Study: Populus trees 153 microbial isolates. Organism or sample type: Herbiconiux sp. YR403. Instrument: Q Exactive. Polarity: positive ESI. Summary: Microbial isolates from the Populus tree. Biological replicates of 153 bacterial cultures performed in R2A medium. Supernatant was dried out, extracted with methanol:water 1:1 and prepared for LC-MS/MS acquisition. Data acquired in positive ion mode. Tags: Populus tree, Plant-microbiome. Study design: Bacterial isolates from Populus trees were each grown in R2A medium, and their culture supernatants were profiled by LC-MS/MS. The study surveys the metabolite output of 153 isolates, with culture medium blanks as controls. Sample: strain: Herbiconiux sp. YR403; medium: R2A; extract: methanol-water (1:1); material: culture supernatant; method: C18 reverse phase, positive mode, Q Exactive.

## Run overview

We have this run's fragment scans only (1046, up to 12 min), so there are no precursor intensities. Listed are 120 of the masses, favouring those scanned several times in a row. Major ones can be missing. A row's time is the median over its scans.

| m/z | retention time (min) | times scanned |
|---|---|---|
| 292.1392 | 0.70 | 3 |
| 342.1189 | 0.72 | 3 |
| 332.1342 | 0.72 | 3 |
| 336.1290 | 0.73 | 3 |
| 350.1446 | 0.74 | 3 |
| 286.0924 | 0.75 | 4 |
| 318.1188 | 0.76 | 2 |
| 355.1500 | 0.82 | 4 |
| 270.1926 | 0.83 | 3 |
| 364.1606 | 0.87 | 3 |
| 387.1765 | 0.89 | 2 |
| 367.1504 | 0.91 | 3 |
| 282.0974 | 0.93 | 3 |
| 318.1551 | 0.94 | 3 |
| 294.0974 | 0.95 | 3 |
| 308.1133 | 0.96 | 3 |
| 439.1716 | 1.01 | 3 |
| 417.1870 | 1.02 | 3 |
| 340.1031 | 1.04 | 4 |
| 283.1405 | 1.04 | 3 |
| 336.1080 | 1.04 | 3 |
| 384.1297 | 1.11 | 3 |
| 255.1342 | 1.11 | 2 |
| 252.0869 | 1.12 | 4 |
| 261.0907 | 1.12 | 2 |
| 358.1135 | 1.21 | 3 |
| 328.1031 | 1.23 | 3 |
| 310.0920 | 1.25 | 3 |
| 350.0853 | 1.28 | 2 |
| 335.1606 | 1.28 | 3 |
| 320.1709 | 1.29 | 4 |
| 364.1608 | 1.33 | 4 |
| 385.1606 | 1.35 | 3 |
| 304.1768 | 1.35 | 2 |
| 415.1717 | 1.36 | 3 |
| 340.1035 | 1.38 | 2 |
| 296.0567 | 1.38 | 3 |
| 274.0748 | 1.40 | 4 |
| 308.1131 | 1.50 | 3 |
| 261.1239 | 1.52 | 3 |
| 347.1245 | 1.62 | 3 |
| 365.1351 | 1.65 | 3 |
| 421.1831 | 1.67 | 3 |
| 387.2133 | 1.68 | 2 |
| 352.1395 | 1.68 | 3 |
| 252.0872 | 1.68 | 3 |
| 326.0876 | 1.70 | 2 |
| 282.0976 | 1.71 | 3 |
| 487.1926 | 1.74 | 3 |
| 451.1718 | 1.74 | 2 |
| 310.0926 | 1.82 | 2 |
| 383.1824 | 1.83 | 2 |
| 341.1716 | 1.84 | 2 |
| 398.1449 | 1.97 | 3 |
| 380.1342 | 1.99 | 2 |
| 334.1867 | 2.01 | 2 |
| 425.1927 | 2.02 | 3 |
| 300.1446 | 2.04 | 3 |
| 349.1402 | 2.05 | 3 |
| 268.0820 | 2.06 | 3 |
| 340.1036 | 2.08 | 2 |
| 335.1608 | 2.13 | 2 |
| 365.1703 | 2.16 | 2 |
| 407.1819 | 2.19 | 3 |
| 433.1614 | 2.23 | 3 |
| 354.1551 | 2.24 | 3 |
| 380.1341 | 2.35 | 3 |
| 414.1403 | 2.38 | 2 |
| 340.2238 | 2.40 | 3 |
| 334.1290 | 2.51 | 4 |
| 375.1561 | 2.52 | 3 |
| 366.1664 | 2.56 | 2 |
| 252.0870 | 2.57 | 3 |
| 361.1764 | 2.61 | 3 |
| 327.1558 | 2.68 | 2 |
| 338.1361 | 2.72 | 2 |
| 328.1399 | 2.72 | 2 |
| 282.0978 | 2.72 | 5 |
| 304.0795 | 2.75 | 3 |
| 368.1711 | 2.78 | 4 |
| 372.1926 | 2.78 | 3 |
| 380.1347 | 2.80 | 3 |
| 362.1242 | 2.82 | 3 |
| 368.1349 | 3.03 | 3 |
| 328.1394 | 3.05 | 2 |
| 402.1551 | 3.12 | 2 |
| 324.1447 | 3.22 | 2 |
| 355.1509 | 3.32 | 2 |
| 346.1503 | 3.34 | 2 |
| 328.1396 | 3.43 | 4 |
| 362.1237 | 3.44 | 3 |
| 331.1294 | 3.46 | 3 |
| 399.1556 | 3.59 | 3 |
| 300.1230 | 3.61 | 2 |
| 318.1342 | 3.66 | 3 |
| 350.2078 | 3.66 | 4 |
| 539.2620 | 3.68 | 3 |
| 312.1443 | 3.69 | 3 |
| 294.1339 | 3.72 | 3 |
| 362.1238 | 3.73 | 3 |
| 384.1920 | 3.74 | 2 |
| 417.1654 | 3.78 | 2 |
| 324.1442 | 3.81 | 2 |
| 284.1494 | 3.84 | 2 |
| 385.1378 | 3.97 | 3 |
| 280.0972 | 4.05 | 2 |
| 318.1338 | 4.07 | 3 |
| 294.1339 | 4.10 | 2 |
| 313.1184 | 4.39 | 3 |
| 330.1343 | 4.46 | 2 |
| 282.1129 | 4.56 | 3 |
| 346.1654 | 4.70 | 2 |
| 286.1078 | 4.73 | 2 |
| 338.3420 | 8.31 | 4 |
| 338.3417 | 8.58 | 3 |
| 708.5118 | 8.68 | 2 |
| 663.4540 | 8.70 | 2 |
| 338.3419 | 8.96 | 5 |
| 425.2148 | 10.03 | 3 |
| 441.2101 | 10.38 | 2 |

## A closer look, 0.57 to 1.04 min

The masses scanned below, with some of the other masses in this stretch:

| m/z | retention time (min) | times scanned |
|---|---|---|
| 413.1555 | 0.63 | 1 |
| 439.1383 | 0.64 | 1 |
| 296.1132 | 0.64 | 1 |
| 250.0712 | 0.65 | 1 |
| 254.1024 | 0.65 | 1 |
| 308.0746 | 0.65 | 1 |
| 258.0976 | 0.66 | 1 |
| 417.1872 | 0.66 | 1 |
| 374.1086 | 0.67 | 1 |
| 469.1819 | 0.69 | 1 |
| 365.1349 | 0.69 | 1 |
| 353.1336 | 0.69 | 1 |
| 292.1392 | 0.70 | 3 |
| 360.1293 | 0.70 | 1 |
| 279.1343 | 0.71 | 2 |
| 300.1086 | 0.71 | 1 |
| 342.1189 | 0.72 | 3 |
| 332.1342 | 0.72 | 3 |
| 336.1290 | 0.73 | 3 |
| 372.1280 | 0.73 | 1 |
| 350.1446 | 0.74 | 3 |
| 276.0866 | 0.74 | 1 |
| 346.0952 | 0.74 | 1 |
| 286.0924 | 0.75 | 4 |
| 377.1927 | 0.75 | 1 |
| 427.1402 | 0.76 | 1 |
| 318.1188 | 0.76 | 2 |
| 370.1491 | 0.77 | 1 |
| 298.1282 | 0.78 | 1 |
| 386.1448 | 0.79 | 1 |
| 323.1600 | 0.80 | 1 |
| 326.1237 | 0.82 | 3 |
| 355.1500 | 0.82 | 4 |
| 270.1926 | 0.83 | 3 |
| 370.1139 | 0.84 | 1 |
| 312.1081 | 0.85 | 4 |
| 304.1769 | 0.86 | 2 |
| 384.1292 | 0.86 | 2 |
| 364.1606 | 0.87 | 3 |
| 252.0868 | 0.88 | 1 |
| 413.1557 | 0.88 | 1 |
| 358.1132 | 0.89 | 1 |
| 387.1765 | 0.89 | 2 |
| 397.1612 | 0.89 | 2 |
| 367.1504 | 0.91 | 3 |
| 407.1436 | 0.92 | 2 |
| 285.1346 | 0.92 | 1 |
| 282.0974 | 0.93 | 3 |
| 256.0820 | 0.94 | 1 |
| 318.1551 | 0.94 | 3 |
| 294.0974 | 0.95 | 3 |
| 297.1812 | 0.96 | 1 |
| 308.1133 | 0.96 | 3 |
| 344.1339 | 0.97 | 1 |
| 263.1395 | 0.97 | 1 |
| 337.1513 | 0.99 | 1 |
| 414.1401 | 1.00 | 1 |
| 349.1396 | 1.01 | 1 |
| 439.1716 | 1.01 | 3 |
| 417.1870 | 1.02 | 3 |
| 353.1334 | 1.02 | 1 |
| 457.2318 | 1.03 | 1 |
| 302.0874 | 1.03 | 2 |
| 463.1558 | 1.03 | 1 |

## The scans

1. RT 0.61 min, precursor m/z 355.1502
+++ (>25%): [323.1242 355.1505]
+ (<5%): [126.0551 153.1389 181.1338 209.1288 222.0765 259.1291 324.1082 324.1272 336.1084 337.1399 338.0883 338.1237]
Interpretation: Tentative composition C16H23N2O7+. (p = 0.63).
Peak assignments:
  355.1505 C16H23N2O7+ (precursor)
  337.1399 C16H21N2O6+ loss of H2O
  323.1242 C15H19N2O6+ loss of CH4O
  209.1288 C11H17N2O2+
  181.1338 C10H17N2O+
  153.1389 C9H17N2+

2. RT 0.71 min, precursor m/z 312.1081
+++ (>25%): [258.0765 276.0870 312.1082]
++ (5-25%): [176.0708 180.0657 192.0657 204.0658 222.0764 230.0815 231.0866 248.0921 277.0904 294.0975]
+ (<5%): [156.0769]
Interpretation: Composition C14H18NO7+; not identified further. (p = 1.00).
Peak assignments:
  312.1082 C14H18NO7+ (precursor)
  294.0975 C14H16NO6+ loss of H2O
  276.0870 C14H14NO5+ loss of 2 H2O
  258.0765 C14H12NO4+ loss of 3 H2O
  248.0921 C13H14NO4+ loss of CH2O2 + H2O
  231.0866 C10H15O6+ loss of C4H3NO
  230.0815 C13H12NO3+
  222.0764 C11H12NO4+ loss of C3H6O3
  204.0658 C11H10NO3+
  192.0657 C10H10NO3+
  180.0657 C9H10NO3+
  176.0708 C10H10NO2+

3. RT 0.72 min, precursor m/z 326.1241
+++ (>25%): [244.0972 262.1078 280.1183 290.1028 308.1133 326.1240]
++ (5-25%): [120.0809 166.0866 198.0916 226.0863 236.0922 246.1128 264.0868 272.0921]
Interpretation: C15H20NO7+; most likely C15H19NO7 as [M+H]+. No structure assigned. (p = 0.97). Class: Carboxylic acids and derivatives.
Peak assignments:
  326.1240 C15H20NO7+ (precursor)
  308.1133 C15H18NO6+ loss of H2O
  290.1028 C15H16NO5+ loss of 2 H2O
  280.1183 C14H18NO5+ loss of CH2O2
  272.0921 C15H14NO4+ loss of 3 H2O
  264.0868 C13H14NO5+ loss of C2H6O2
  262.1078 C14H16NO4+ loss of CH2O2 + H2O
  246.1128 C14H16NO3+ loss of CH4O4
  244.0972 C14H14NO3+
  236.0922 C12H14NO4+ loss of C3H6O3
  226.0863 C14H12NO2+
  198.0916 C13H12NO+
  166.0866 C9H12NO2+
  120.0809 C8H10N+

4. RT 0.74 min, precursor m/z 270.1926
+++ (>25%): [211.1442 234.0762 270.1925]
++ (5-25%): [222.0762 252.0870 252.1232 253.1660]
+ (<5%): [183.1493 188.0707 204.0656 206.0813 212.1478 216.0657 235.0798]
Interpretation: C12H24N5O2+; most likely C12H23N5O2 as [M+H]+. No structure assigned. (p = 0.98). Class: Carboxylic acids and derivatives.
Chance of each structure for C12H23N5O2 [M+H]+:
  cyclo(L-Leu-Arg), CC(C)CC1NC(=O)C(CCCNC(=N)N)NC1=O 28%
  CCC(C)C1NC(=O)C(CCCNC(=N)N)NC1=O (in silico) 3%
  something else 69%
Peak assignments:
  270.1925 C12H24N5O2+ (precursor)
  253.1660 C12H21N4O2+ loss of NH3
  211.1442 C11H19N2O2+ loss of CH5N3
  183.1493 C10H19N2O+ loss of C2H5N3O

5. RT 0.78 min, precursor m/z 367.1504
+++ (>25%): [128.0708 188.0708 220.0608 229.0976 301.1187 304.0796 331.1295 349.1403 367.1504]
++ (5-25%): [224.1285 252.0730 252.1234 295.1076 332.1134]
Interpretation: C17H23N2O7+; most likely C17H22N2O7 as [M+H]+. No structure assigned. (p = 0.92).
Chance of each structure for C17H22N2O7 [M+H]+:
  Tryptophan 2-C-mannoside, NC(Cc1c(C2OC(CO)C(O)C(O)C2O)[nH]c2ccccc12)C(=O)O 12%
  O=CC(NC(Cc1c[nH]c2ccccc12)C(=O)O)C(O)C(O)C(O)CO (in silico) 7%
  something else 81%
Peak assignments:
  367.1504 C17H23N2O7+ (precursor)
  349.1403 C17H21N2O6+ loss of H2O
  332.1134 C17H18NO6+ loss of H2O + NH3
  331.1295 C17H19N2O5+ loss of 2 H2O
  301.1187 C16H17N2O4+
  295.1076 C17H15N2O3+
  252.1234 C13H18NO4+
  229.0976 C13H13N2O2+
  224.1285 C12H18NO3+
  220.0608 C11H10NO4+
  188.0708 C11H10NO2+
  128.0708 C6H10NO2+

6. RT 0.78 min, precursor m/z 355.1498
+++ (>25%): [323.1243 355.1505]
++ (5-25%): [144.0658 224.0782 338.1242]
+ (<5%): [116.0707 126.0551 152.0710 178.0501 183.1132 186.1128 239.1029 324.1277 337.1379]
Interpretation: Tentative composition C16H23N2O7+. (p = 0.63).
Peak assignments:
  355.1505 C16H23N2O7+ (precursor)
  338.1242 C16H20NO7+ loss of NH3
  323.1243 C15H19N2O6+ loss of CH4O
  239.1029 C11H15N2O4+
  186.1128 C9H16NO3+
  183.1132 C9H15N2O2+
  178.0501 C9H8NO3+
  152.0710 C8H10NO2+
  144.0658 C6H10NO3+
  116.0707 C5H10NO2+

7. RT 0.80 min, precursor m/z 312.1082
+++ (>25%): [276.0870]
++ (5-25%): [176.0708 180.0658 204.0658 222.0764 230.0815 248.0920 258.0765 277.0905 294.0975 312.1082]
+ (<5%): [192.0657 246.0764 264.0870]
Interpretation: C14H18NO7+; most likely C14H17NO7 as [M+H]+. No structure assigned. (p = 0.85).
Peak assignments:
  312.1082 C14H18NO7+ (precursor)
  294.0975 C14H16NO6+ loss of H2O
  276.0870 C14H14NO5+ loss of 2 H2O
  264.0870 C13H14NO5+ loss of CH4O2
  258.0765 C14H12NO4+ loss of 3 H2O
  248.0920 C13H14NO4+ loss of CH2O2 + H2O
  246.0764 C13H12NO4+
  230.0815 C13H12NO3+
  222.0764 C11H12NO4+ loss of C3H6O3
  204.0658 C11H10NO3+
  192.0657 C10H10NO3+
  180.0658 C9H10NO3+
  176.0708 C10H10NO2+

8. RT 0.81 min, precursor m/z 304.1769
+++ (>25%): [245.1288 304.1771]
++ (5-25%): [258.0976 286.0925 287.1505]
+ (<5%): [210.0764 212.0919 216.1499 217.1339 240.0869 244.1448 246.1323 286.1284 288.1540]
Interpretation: Tentatively N=C(N)NCCCC1NC(=O)C(Cc2ccccc2)NC1=O or a related isomer (C15H21N5O2, [M+H]+). (p = 0.60). Class: Carboxylic acids and derivatives. A better scan would help confirm this.
Peak assignments:
  304.1771 C15H22N5O2+ (precursor)
  287.1505 C15H19N4O2+ loss of NH3
  245.1288 C14H17N2O2+ loss of CH5N3
  244.1448 C14H18N3O+ loss of CH4N2O
  217.1339 C13H17N2O+ loss of C2H5N3O

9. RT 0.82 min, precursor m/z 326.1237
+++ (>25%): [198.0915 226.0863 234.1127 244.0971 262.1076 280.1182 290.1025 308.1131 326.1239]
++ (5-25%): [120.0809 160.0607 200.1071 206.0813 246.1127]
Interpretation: Composition C15H20NO7+; not identified further. (p = 1.00). Class: Carboxylic acids and derivatives.
Peak assignments:
  326.1239 C15H20NO7+ (precursor)
  308.1131 C15H18NO6+ loss of H2O
  290.1025 C15H16NO5+ loss of 2 H2O
  280.1182 C14H18NO5+ loss of CH2O2
  262.1076 C14H16NO4+ loss of CH2O2 + H2O
  246.1127 C14H16NO3+ loss of CH4O4
  244.0971 C14H14NO3+
  234.1127 C13H16NO3+ loss of C2H4O4
  226.0863 C14H12NO2+
  206.0813 C11H12NO3+
  200.1071 C13H14NO+
  198.0915 C13H12NO+
  160.0607 C6H10NO4+
  120.0809 C8H10N+

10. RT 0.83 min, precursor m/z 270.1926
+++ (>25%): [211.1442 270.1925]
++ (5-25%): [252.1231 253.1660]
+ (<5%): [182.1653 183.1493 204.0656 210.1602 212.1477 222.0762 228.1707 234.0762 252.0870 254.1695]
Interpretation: C12H24N5O2+; most likely C12H23N5O2 as [M+H]+. No structure assigned. (p = 0.98).
Chance of each structure for C12H23N5O2 [M+H]+:
  cyclo(L-Leu-Arg), CC(C)CC1NC(=O)C(CCCNC(=N)N)NC1=O 28%
  CCC(C)C1NC(=O)C(CCCNC(=N)N)NC1=O (in silico) 3%
  something else 69%
Peak assignments:
  270.1925 C12H24N5O2+ (precursor)
  253.1660 C12H21N4O2+ loss of NH3
  211.1442 C11H19N2O2+ loss of CH5N3
  210.1602 C11H20N3O+ loss of CH4N2O
  183.1493 C10H19N2O+ loss of C2H5N3O

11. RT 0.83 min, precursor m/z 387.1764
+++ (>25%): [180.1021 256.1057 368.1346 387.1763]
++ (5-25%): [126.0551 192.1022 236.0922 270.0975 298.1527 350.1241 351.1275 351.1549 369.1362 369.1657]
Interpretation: Losses from the precursor: H2O to 369.1657, 2 H2O to 351.1549. Formula candidates: C17H27N2O8+, score 0.78. If right, neutral C17H26N2O8, [M+H]+. Assuming C17H27N2O8+: assigned ions: 369.1657 C17H25N2O7+, 351.1549 C17H23N2O6+, 270.0975 C12H16NO6+, 236.0922 C12H14NO4+, 192.1022 C11H14NO2+, 180.1021 C10H14NO2+.

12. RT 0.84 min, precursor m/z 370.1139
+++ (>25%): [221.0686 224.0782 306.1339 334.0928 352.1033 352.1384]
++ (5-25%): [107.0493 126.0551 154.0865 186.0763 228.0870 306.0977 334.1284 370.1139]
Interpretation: Tentative composition C16H20NO9+. (p = 0.66).
Peak assignments:
  370.1139 C16H20NO9+ (precursor)
  352.1033 C16H18NO8+ loss of H2O
  334.0928 C16H16NO7+ loss of 2 H2O
  306.0977 C15H16NO6+ loss of CH2O2 + H2O
  228.0870 C10H14NO5+
  221.0686 C11H11NO4+•
  186.0763 C8H12NO4+
  154.0865 C8H12NO2+
  107.0493 C7H7O+

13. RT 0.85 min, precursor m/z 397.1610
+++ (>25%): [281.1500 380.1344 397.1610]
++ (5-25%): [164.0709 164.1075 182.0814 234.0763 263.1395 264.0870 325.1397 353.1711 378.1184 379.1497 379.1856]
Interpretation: Composition C18H25N2O8+; not identified further. (p = 0.94).
Peak assignments:
  397.1610 C18H25N2O8+ (precursor)
  380.1344 C18H22NO8+ loss of NH3
  379.1497 C18H23N2O7+ loss of H2O
  353.1711 C17H25N2O6+ loss of CO2
  325.1397 C15H21N2O6+ loss of C3H4O2
  281.1500 C14H21N2O4+
  264.0870 C13H14NO5+
  263.1395 C14H19N2O3+
  234.0763 C12H12NO4+
  182.0814 C9H12NO3+
  164.1075 C10H14NO+
  164.0709 C9H10NO2+

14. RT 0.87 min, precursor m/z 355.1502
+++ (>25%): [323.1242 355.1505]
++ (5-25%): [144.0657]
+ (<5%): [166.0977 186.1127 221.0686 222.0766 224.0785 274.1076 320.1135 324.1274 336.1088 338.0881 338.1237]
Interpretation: Tentative composition C16H23N2O7+. (p = 0.63).
Peak assignments:
  355.1505 C16H23N2O7+ (precursor)
  338.1237 C16H20NO7+ loss of NH3
  323.1242 C15H19N2O6+ loss of CH4O
  320.1135 C16H18NO6+ loss of H2O + NH3
  186.1127 C9H16NO3+
  144.0657 C6H10NO3+

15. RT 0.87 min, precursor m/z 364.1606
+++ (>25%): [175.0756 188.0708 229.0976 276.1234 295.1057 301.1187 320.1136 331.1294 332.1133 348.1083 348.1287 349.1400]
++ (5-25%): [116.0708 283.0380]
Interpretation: Low-mass fragments fit 116.0708 C5H10NO2+.

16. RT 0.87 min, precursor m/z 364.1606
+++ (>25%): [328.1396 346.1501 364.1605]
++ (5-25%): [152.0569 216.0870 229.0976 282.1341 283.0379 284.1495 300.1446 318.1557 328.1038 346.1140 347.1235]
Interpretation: Losses from the precursor: H2O to 346.1501, 2 H2O to 328.1396, CH2O2 to 318.1557, CH2O2 + H2O to 300.1446. Formula candidates: C15H26NO9+, score 0.90. If right, neutral C15H25NO9, [M+H]+. Assuming C15H26NO9+: assigned ions: 346.1501 C15H24NO8+, 328.1396 C15H22NO7+, 318.1557 C14H24NO7+, 300.1446 C14H22NO6+, 284.1495 C14H22NO5+, 282.1341 C14H20NO5+, 216.0870 C9H14NO5+.

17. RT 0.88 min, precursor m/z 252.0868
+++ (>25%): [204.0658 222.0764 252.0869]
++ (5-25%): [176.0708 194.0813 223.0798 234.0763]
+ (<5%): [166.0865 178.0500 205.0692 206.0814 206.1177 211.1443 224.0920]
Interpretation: Composition C12H14NO5+; not identified further. (p = 1.00).
Peak assignments:
  252.0869 C12H14NO5+ (precursor)
  234.0763 C12H12NO4+ loss of H2O
  222.0764 C11H12NO4+ loss of CH2O
  204.0658 C11H10NO3+ loss of CH4O2
  194.0813 C10H12NO3+ loss of C2H2O2
  178.0500 C9H8NO3+ loss of C3H6O2
  176.0708 C10H10NO2+ loss of C2H4O3

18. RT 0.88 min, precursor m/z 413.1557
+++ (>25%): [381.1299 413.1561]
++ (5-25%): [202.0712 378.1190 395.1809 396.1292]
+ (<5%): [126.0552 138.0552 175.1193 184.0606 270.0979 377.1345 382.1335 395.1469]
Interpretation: Tentative composition C18H25N2O9+. (p = 0.72).
Peak assignments:
  413.1561 C18H25N2O9+ (precursor)
  396.1292 C18H22NO9+ loss of NH3
  381.1299 C17H21N2O8+ loss of CH4O
  378.1190 C18H20NO8+ loss of H2O + NH3
  377.1345 C18H21N2O7+ loss of 2 H2O
  270.0979 C12H16NO6+
  202.0712 C8H12NO5+
  184.0606 C8H10NO4+
  138.0552 C7H8NO2+

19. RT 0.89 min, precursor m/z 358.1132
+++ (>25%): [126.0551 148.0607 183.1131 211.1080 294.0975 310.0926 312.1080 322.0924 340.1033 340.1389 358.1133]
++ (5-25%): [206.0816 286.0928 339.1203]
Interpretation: C15H20NO9+; most likely C15H19NO9 as [M+H]+. No structure assigned. (p = 0.83).
Peak assignments:
  358.1133 C15H20NO9+ (precursor)
  340.1033 C15H18NO8+ loss of H2O
  322.0924 C15H16NO7+ loss of 2 H2O
  312.1080 C14H18NO7+ loss of CH2O2
  310.0926 C14H16NO7+ loss of CH4O2
  294.0975 C14H16NO6+ loss of CH2O2 + H2O
  286.0928 C12H16NO7+ loss of C3H4O2
  206.0816 C11H12NO3+
  148.0607 C5H10NO4+

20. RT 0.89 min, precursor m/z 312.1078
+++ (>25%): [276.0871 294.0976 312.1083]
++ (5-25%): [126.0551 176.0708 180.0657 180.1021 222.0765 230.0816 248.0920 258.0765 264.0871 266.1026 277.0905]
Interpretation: Composition C14H18NO7+; not identified further. (p = 1.00).
Peak assignments:
  312.1083 C14H18NO7+ (precursor)
  294.0976 C14H16NO6+ loss of H2O
  276.0871 C14H14NO5+ loss of 2 H2O
  266.1026 C13H16NO5+ loss of CH2O2
  264.0871 C13H14NO5+ loss of CH4O2
  258.0765 C14H12NO4+ loss of 3 H2O
  248.0920 C13H14NO4+ loss of CH2O2 + H2O
  230.0816 C13H12NO3+
  222.0765 C11H12NO4+ loss of C3H6O3
  180.1021 C10H14NO2+
  180.0657 C9H10NO3+
  176.0708 C10H10NO2+

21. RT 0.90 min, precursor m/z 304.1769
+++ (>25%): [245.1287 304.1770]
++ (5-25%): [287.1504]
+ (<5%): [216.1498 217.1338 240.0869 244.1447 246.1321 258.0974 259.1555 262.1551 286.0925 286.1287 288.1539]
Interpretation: Likely N=C(N)NCCCC1NC(=O)C(Cc2ccccc2)NC1=O or a close isomer (C15H21N5O2, [M+H]+). (p = 0.73). Class: Carboxylic acids and derivatives.
Peak assignments:
  304.1770 C15H22N5O2+ (precursor)
  287.1504 C15H19N4O2+ loss of NH3
  245.1287 C14H17N2O2+ loss of CH5N3
  244.1447 C14H18N3O+ loss of CH4N2O
  217.1338 C13H17N2O+ loss of C2H5N3O

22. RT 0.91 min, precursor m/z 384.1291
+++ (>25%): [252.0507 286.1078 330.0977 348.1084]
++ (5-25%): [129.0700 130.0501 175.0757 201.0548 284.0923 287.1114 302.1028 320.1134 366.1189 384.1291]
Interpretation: C17H22NO9+; most likely C17H21NO9 as [M+H]+. No structure assigned. (p = 0.88).
Peak assignments:
  384.1291 C17H22NO9+ (precursor)
  366.1189 C17H20NO8+ loss of H2O
  348.1084 C17H18NO7+ loss of 2 H2O
  330.0977 C17H16NO6+ loss of 3 H2O
  320.1134 C16H18NO6+ loss of CH2O2 + H2O
  302.1028 C16H16NO5+
  286.1078 C16H16NO4+
  284.0923 C16H14NO4+
  252.0507 C11H10NO6+
  201.0548 C12H9O3+
  175.0757 C11H11O2+
  130.0501 C5H8NO3+
  129.0700 C10H9+

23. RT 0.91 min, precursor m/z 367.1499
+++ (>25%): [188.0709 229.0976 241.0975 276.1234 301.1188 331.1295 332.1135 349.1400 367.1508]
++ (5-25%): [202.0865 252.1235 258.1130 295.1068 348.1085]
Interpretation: Likely 1-beta-D-Glucopyranosyl-L-tryptophan, NC(Cc1cn(C2OC(CO)C(O)C(O)C2O)c2ccccc12)C(=O)O or a close isomer (C17H22N2O7, [M+H]+). (p = 0.81).
Peak assignments:
  367.1508 C17H23N2O7+ (precursor)
  349.1400 C17H21N2O6+ loss of H2O
  332.1135 C17H18NO6+ loss of H2O + NH3
  331.1295 C17H19N2O5+ loss of 2 H2O
  301.1188 C16H17N2O4+
  276.1234 C15H18NO4+ loss of C2H5NO3
  258.1130 C15H16NO3+
  252.1235 C13H18NO4+
  241.0975 C14H13N2O2+
  229.0976 C13H13N2O2+
  202.0865 C12H12NO2+
  188.0709 C11H10NO2+

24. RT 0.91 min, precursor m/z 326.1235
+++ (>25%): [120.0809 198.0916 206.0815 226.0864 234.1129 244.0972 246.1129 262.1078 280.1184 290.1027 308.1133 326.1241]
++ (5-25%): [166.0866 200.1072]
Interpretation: Composition C15H20NO7+; not identified further. (p = 1.00). Class: Carboxylic acids and derivatives.
Peak assignments:
  326.1241 C15H20NO7+ (precursor)
  308.1133 C15H18NO6+ loss of H2O
  290.1027 C15H16NO5+ loss of 2 H2O
  280.1184 C14H18NO5+ loss of CH2O2
  262.1078 C14H16NO4+ loss of CH2O2 + H2O
  246.1129 C14H16NO3+ loss of CH4O4
  244.0972 C14H14NO3+
  234.1129 C13H16NO3+ loss of C2H4O4
  226.0864 C14H12NO2+
  206.0815 C11H12NO3+
  200.1072 C13H14NO+
  198.0916 C13H12NO+
  166.0866 C9H12NO2+
  120.0809 C8H10N+

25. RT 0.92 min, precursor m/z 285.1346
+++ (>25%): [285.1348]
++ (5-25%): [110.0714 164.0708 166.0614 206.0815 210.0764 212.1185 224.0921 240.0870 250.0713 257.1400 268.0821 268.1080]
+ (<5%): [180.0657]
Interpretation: C15H17N4O2+; most likely C15H16N4O2 as [M+H]+. No structure assigned.

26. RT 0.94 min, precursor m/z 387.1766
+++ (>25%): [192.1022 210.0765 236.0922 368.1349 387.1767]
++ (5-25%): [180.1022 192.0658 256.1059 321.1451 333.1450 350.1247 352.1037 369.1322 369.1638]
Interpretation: Losses from the precursor: 3 H2O to 333.1450. Formula candidates: C17H27N2O8+, score 0.77. If right, neutral C17H26N2O8, [M+H]+. Assuming C17H27N2O8+: fragments: 333.1450 C17H21N2O5+, 321.1451 C16H21N2O5+, 236.0922 C12H14NO4+, 210.0765 C10H12NO4+, 192.1022 C11H14NO2+, 192.0658 C10H10NO3+, 180.1022 C10H14NO2+.

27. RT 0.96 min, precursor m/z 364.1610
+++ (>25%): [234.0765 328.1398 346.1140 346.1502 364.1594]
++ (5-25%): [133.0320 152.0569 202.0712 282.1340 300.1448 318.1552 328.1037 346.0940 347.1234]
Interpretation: Losses from the precursor: H2O to 346.1502, 2 H2O to 328.1398, CH2O2 to 318.1552, CH2O2 + H2O to 300.1448.

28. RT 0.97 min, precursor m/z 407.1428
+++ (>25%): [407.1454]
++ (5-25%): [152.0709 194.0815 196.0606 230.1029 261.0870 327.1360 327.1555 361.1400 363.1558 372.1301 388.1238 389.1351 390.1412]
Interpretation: Low-mass fragments fit 152.0709 C8H10NO2+.

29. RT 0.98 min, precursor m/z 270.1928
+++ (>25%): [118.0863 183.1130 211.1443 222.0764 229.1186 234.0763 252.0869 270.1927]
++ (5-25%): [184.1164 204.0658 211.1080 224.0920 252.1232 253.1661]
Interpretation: C12H24N5O2+; most likely C12H23N5O2 as [M+H]+. No structure assigned. (p = 0.86). Class: Carboxylic acids and derivatives. A better scan would help confirm this.
Chance of each structure for C12H23N5O2 [M+H]+:
  cyclo(L-Leu-Arg), CC(C)CC1NC(=O)C(CCCNC(=N)N)NC1=O 22%
  something else 78%
Peak assignments:
  270.1927 C12H24N5O2+ (precursor)
  253.1661 C12H21N4O2+ loss of NH3
  211.1443 C11H19N2O2+ loss of CH5N3
  183.1130 C9H15N2O2+ loss of C3H9N3
  118.0863 C5H12NO2+

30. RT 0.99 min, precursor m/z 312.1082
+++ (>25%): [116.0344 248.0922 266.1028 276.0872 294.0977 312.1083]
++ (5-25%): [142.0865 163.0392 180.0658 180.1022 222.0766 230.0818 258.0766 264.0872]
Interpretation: Composition C14H18NO7+; not identified further. (p = 1.00).
Peak assignments:
  312.1083 C14H18NO7+ (precursor)
  294.0977 C14H16NO6+ loss of H2O
  276.0872 C14H14NO5+ loss of 2 H2O
  266.1028 C13H16NO5+ loss of CH2O2
  264.0872 C13H14NO5+ loss of CH4O2
  258.0766 C14H12NO4+ loss of 3 H2O
  248.0922 C13H14NO4+ loss of CH2O2 + H2O
  230.0818 C13H12NO3+
  222.0766 C11H12NO4+ loss of C3H6O3
  180.1022 C10H14NO2+
  180.0658 C9H10NO3+
  163.0392 C9H7O3+
  142.0865 C7H12NO2+
  116.0344 C4H6NO3+

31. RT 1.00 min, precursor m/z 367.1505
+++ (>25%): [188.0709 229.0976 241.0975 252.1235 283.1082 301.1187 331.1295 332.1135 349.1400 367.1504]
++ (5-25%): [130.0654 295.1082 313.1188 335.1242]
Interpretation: Composition C17H23N2O7+; not identified further. (p = 1.00).
Peak assignments:
  367.1504 C17H23N2O7+ (precursor)
  349.1400 C17H21N2O6+ loss of H2O
  335.1242 C16H19N2O6+ loss of CH4O
  332.1135 C17H18NO6+ loss of H2O + NH3
  331.1295 C17H19N2O5+ loss of 2 H2O
  313.1188 C17H17N2O4+ loss of 3 H2O
  301.1187 C16H17N2O4+
  295.1082 C17H15N2O3+
  283.1082 C16H15N2O3+
  252.1235 C13H18NO4+
  241.0975 C14H13N2O2+
  229.0976 C13H13N2O2+
  188.0709 C11H10NO2+
  130.0654 C9H8N+

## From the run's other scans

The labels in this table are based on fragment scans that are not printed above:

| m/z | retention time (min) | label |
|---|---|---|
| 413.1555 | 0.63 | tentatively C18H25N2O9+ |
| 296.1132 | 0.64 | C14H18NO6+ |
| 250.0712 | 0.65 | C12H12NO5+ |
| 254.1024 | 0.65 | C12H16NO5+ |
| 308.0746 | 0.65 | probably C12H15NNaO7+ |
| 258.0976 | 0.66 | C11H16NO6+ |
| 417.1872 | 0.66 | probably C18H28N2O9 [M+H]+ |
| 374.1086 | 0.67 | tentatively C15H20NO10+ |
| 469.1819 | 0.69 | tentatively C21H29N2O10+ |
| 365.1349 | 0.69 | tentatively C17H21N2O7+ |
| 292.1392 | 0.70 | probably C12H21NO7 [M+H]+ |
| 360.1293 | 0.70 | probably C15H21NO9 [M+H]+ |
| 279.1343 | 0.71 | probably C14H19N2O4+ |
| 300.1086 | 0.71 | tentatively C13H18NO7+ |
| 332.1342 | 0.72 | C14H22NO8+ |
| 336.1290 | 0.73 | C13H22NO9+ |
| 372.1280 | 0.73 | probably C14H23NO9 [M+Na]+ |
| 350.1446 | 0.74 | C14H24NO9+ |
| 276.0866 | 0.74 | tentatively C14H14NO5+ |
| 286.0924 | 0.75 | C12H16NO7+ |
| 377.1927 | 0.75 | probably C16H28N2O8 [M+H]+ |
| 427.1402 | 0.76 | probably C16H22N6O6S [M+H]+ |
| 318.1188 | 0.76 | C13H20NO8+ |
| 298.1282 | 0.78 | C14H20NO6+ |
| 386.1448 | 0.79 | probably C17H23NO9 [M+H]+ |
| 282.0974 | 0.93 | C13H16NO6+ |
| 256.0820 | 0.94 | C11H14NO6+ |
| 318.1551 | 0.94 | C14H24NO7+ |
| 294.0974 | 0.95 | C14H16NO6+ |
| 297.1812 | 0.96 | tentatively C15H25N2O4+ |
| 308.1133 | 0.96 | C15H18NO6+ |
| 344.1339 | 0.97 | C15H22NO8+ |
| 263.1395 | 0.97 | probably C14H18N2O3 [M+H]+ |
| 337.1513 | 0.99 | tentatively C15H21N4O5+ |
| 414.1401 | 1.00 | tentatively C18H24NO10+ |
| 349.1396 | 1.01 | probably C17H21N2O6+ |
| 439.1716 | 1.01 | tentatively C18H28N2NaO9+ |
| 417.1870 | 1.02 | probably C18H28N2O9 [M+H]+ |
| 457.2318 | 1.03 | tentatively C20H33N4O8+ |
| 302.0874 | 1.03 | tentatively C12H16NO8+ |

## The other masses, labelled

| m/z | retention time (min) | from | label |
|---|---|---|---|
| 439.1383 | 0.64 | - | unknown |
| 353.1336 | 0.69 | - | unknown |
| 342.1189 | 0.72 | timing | probably [M+H-H2O]+ of the molecule that gives 360.1293 (C15H21NO9) |
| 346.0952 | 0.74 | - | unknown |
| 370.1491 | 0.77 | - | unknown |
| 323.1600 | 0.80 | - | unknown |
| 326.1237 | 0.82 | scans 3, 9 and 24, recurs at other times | probably C15H19NO7 [M+H]+ (perhaps background, or a peak's tail) |
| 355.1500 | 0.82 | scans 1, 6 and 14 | tentatively C16H23N2O7+ |
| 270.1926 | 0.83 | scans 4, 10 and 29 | probably C12H23N5O2 [M+H]+ |
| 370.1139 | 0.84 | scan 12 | tentatively C16H20NO9+ |
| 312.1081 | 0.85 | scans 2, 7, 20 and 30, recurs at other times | probably C14H17NO7 [M+H]+ (perhaps background, or a peak's tail) |
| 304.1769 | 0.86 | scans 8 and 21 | likely N=C(N)NCCCC1NC(=O)C(Cc2ccccc2)NC1=O or an isomer, C15H21N5O2 [M+H]+ |
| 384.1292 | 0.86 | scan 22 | probably C17H21NO9 [M+H]+ |
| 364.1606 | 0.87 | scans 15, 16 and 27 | unknown |
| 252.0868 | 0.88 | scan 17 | C12H14NO5+ |
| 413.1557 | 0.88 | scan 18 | tentatively C18H25N2O9+ |
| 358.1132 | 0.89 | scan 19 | probably C15H19NO9 [M+H]+ |
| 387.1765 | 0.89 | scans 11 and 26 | unknown |
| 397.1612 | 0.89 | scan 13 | C18H25N2O8+ |
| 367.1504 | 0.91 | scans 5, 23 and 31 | likely 1-beta-D-Glucopyranosyl-L-tryptophan or an isomer, C17H22N2O7 [M+H]+ |
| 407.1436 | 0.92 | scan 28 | unknown |
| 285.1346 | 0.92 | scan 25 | probably C15H16N4O2 [M+H]+ |
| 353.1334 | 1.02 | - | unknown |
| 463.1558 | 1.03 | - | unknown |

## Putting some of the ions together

- At 0.70 min, 2 masses probably come from one molecule, C15H21NO9: 360.1293 [M+H]+ and 342.1189 [M+H-H2O]+.